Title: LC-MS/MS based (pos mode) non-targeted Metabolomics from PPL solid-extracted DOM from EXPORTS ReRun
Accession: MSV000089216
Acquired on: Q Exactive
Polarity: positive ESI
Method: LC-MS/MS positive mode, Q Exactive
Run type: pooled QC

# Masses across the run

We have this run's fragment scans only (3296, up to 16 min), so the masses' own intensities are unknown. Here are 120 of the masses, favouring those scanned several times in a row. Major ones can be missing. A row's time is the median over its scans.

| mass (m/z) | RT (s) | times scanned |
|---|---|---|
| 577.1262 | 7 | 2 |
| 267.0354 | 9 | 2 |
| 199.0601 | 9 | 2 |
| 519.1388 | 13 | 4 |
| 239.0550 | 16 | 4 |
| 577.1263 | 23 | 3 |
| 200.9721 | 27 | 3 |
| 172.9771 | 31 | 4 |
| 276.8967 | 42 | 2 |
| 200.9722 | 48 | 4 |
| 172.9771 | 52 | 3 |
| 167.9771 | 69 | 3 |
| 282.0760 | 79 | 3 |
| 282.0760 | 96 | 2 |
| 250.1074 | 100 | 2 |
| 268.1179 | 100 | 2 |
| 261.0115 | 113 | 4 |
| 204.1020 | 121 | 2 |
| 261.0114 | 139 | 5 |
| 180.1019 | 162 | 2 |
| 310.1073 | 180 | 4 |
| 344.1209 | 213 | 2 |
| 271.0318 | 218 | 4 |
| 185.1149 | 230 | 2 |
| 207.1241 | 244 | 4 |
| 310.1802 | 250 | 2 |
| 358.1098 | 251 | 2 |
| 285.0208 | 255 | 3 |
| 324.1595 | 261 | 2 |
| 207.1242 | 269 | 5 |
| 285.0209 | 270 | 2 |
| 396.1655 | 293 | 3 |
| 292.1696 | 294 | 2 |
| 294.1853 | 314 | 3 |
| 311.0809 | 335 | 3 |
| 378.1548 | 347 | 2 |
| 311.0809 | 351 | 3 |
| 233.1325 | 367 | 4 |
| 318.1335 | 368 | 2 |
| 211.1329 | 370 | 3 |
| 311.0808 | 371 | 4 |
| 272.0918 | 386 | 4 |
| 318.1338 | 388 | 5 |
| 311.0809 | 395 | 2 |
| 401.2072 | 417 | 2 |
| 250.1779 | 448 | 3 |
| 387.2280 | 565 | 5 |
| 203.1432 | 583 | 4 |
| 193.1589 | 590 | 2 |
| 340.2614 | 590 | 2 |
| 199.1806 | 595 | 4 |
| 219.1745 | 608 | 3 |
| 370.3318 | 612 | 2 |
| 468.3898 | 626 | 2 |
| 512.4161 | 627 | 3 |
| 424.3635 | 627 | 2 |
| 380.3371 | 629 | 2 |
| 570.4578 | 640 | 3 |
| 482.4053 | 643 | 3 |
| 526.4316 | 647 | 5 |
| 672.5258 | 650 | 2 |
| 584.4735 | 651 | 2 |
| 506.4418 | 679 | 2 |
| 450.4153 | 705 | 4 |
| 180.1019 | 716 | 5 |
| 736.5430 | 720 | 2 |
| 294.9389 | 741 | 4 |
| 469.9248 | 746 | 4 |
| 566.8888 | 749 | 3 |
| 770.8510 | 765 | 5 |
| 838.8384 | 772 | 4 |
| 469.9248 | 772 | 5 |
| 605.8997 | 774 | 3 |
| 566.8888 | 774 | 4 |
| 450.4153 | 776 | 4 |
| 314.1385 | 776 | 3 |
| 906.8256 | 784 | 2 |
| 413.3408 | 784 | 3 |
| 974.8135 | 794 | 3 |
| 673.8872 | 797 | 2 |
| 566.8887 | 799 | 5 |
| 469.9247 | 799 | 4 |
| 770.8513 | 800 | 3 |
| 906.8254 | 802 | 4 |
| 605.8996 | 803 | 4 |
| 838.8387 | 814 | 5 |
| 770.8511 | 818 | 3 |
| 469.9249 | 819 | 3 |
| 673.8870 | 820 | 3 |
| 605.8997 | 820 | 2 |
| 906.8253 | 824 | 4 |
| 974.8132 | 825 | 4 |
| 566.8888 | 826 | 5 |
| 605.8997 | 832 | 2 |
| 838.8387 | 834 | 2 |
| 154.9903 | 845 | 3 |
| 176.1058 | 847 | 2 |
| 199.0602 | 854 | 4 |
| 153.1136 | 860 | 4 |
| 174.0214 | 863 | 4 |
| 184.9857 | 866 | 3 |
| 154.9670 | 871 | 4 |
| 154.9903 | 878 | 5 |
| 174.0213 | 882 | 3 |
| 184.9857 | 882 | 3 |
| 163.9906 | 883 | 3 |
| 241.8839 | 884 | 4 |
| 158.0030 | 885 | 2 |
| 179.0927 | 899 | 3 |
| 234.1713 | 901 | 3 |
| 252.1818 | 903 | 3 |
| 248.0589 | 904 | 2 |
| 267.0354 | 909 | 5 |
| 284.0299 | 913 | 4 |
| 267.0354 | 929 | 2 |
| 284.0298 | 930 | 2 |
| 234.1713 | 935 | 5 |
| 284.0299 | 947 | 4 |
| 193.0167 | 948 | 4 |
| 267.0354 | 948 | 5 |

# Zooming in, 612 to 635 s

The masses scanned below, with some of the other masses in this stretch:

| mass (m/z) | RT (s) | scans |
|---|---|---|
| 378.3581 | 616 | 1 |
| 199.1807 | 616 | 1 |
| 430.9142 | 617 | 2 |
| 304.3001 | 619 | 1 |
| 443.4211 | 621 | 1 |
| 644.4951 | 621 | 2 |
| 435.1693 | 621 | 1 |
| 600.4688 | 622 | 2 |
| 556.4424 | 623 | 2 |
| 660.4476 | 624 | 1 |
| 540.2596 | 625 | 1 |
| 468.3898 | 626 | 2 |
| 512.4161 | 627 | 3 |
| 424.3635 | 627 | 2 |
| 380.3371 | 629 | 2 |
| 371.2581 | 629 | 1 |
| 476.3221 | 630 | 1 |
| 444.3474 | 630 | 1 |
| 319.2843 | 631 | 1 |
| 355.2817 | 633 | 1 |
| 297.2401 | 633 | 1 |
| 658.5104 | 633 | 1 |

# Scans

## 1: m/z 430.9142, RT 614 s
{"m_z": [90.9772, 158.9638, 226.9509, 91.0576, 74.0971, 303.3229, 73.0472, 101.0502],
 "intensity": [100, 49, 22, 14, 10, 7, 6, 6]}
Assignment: Likely salt cluster ion.

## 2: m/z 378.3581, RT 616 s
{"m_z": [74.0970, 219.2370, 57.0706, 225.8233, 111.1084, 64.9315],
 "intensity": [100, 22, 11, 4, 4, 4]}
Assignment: Tentative composition C21H48NO4+.
Peaks: 57.0706 C4H9+

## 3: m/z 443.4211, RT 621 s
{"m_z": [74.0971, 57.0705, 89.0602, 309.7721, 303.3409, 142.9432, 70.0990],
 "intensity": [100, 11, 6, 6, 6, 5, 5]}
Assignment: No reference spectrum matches. Candidate ion formulas, none certain: C26H55N2O3+, score 0.59. The first would be C26H54N2O3 as [M+H]+. Under C26H55N2O3+: assigned product ions: 74.0971 C4H12N+, 57.0705 C4H9+.

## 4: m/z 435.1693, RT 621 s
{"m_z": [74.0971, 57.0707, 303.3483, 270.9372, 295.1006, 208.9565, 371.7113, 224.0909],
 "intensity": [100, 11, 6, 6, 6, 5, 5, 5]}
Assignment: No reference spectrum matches. No formula scored well.

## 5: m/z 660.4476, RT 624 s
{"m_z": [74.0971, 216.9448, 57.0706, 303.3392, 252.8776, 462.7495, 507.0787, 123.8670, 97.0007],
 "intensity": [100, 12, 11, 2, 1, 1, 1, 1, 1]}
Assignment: Tentative composition C38H62NO8+.
Peaks: 57.0706 C4H9+; 74.0971 C4H12N+

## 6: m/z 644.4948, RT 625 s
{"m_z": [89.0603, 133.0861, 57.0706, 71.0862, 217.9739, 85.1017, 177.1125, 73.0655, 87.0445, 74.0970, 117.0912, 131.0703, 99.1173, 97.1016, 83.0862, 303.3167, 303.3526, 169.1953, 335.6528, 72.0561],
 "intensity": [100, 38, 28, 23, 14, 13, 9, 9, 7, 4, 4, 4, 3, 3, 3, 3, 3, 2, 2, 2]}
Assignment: [M+NH4]+ of C32H66O11; a weak lead is CCCCCCCCCCCCOCCOCCOCCOCCOCCOCCOCCOCCOCCOCCO or something close to it.
Peaks: 57.0706 C4H9+; 71.0862 C5H11+; 73.0655 C4H9O+; 85.1017 C6H13+; 87.0445 C4H7O2+; 89.0603 C4H9O2+; 133.0861 C6H13O3+; 177.1125 C8H17O4+

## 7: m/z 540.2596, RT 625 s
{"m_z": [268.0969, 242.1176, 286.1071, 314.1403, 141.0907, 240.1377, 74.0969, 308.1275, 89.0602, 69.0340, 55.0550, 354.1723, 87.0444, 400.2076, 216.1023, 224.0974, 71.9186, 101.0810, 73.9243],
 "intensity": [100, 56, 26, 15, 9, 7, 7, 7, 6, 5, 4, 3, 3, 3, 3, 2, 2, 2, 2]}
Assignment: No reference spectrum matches. No formula scored well.

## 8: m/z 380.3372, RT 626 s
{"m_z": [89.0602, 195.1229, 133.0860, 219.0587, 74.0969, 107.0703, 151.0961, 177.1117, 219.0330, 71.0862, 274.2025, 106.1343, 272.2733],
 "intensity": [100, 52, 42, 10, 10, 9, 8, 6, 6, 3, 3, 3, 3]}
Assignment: [M+NH4]+ of C20H42O5; a weak lead is 3,6,9,12-Tetraoxatetracosan-1-ol, CCCCCCCCCCCCOCCOCCOCCOCCO or something close to it.
Peaks: 107.0703 C4H11O3+; 151.0961 C6H15O4+; 195.1229 C8H19O5+

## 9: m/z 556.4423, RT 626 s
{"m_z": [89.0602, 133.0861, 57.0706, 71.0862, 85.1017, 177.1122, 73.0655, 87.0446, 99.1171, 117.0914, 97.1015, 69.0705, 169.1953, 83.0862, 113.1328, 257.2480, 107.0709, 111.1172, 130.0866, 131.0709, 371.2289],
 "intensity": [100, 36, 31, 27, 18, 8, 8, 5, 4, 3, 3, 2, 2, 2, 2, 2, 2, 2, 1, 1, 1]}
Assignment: [M+NH4]+ of C28H58O9; probably Octaethylene glycol monododecyl ether, CCCCCCCCCCCCOCCOCCOCCOCCOCCOCCOCCOCCO or a near isomer. Class: Organooxygen compounds.
Peaks: 57.0706 C4H9+; 71.0862 C5H11+; 73.0655 C4H9O+; 85.1017 C6H13+; 87.0446 C4H7O2+; 89.0602 C4H9O2+; 133.0861 C6H13O3+; 177.1122 C8H17O4+

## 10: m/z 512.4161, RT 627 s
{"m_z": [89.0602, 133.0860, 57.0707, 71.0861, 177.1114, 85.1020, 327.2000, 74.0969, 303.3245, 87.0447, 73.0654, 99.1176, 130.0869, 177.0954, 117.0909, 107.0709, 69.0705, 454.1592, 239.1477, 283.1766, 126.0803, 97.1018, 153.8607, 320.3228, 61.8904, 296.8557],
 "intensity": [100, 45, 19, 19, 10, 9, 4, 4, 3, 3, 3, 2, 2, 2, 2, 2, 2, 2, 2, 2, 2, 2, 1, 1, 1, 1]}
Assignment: [M+NH4]+ of C26H54O8; a weak lead is Dodecylheptaglycol, CCCCCCCCCCCCOCCOCCOCCOCCOCCOCCOCCO or something close to it.
Peaks: 57.0707 C4H9+; 71.0861 C5H11+; 85.1020 C6H13+; 89.0602 C4H9O2+; 133.0860 C6H13O3+

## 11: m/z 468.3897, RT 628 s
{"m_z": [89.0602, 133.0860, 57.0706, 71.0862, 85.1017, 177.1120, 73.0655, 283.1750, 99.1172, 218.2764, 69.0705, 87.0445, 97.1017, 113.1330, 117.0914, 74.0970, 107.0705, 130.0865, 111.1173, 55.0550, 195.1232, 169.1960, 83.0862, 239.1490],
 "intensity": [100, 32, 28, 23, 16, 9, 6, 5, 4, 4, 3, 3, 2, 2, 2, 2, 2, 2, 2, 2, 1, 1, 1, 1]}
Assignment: [M+NH4]+ of C24H50O7; a weak lead is Hexaethylene glycol monododecyl ether, CCCCCCCCCCCCOCCOCCOCCOCCOCCOCCO or something close to it. Class: Organooxygen compounds.
Peaks: 57.0706 C4H9+; 71.0862 C5H11+; 73.0655 C4H9O+; 85.1017 C6H13+; 99.1172 C7H15+; 283.1750 C12H27O7+

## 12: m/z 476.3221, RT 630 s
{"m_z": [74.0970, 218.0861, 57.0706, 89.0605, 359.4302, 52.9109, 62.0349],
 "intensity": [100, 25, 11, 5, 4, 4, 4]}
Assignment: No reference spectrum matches. No formula scored well.

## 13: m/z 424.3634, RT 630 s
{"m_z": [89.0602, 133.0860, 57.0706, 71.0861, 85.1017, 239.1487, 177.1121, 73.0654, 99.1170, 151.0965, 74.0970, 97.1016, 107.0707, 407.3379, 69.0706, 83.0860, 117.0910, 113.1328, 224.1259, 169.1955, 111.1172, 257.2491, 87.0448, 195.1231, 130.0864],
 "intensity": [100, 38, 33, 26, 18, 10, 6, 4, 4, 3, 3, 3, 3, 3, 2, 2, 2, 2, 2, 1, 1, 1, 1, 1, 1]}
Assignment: [M+NH4]+ of C22H46O6; a weak lead is Laureth-5, CCCCCCCCCCCCOCCOCCOCCOCCOCCO or something close to it. Class: Organooxygen compounds.
Peaks: 57.0706 C4H9+; 71.0861 C5H11+; 85.1017 C6H13+; 239.1487 C10H23O6+

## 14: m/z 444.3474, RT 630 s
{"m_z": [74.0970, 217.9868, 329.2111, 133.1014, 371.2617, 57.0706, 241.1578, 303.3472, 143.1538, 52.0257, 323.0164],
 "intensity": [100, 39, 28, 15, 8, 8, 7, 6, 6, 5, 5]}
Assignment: Likely formula C28H45NO3 ([M+H]+, ion C28H46NO3+).
Structure candidates for C28H45NO3 [M+H]+, most likely first: CC(C)CNC(=O)CCC(C)C1CCC2C3C(=O)CC4CC(=O)CCC4(C)C3CCC12C (in silico) 0.15; CC1CC2NC(=O)C=CC2(C)C2CCC3(C)C(C(C)CCC(=O)OC(C)(C)C)CCC3C12 0.03; none of these 0.82
Peaks: 57.0706 C4H9+; 74.0970 C4H12N+; 133.1014 C10H13+; 329.2111 C21H29O3+

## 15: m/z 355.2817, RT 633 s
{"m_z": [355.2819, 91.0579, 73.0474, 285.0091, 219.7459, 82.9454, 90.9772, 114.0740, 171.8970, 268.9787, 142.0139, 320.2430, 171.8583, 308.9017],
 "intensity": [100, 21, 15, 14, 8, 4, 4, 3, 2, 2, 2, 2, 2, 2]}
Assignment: Likely siloxane background ion.

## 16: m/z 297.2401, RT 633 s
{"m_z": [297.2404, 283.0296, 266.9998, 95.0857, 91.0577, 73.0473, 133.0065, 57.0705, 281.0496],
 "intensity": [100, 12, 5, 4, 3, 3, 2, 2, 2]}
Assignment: Likely siloxane background ion.

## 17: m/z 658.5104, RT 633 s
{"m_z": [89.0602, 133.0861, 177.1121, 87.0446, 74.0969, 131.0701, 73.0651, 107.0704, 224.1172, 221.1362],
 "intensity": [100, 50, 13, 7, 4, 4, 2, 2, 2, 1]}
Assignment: Likely formula C33H68O11 ([M+NH4]+, ion C33H72NO11+).
Structure candidates for C33H68O11 [M+NH4]+, most likely first: C13-Alcohol-10-ethoxylate, CCCCCCCCCCCCCOCCOCCOCCOCCOCCOCCOCCOCCOCCOCCO 0.23; CCCCCCCCCCCC(C)OCCOCCOCCOCCOCCOCCOCCOCCOCCOCCO 0.20; CC(C)CCCCCCCCCCOCCOCCOCCOCCOCCOCCOCCOCCOCCOCCO 0.05; none of these 0.52
Peaks: 87.0446 C4H7O2+; 89.0602 C4H9O2+; 133.0861 C6H13O3+; 177.1121 C8H17O4+

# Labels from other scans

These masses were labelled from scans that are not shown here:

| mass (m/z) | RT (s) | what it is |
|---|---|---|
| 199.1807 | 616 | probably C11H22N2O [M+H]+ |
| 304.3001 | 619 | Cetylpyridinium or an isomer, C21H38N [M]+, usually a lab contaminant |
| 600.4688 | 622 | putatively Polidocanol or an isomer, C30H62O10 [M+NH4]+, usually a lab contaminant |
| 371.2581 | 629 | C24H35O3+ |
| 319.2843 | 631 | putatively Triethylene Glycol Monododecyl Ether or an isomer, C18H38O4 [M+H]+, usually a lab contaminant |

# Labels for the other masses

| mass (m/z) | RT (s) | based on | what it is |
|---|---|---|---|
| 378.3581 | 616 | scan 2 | tentatively C21H48NO4+ |
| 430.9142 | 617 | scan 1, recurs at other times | probably a salt cluster ion (perhaps background, or a peak's tail) |
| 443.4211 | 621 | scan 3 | unknown |
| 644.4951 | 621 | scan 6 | tentatively CCCCCCCCCCCCOCCOCCOCCOCCOCCOCCOCCOCCOCCOCCO or an isomer, C32H66O11 [M+NH4]+, usually a lab contaminant |
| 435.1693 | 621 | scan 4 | unknown |
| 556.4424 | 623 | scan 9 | likely Octaethylene glycol monododecyl ether or an isomer, C28H58O9 [M+NH4]+, usually a lab contaminant |
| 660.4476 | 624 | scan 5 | tentatively C38H62NO8+ |
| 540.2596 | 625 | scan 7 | unknown |
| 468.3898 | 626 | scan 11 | tentatively Hexaethylene glycol monododecyl ether or an isomer, C24H50O7 [M+NH4]+, usually a lab contaminant |
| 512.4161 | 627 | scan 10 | tentatively Dodecylheptaglycol or an isomer, C26H54O8 [M+NH4]+, usually a lab contaminant |
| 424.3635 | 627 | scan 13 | tentatively Laureth-5 or an isomer, C22H46O6 [M+NH4]+, usually a lab contaminant |
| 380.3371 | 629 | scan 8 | tentatively 3,6,9,12-Tetraoxatetracosan-1-ol or an isomer, C20H42O5 [M+NH4]+, usually a lab contaminant |
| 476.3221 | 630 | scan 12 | unknown |
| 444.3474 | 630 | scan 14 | probably C28H45NO3 [M+H]+ |
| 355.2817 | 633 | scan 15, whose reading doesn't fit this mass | unknown |
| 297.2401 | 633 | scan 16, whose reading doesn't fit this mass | unknown |
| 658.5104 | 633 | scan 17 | probably C33H68O11 [M+NH4]+ |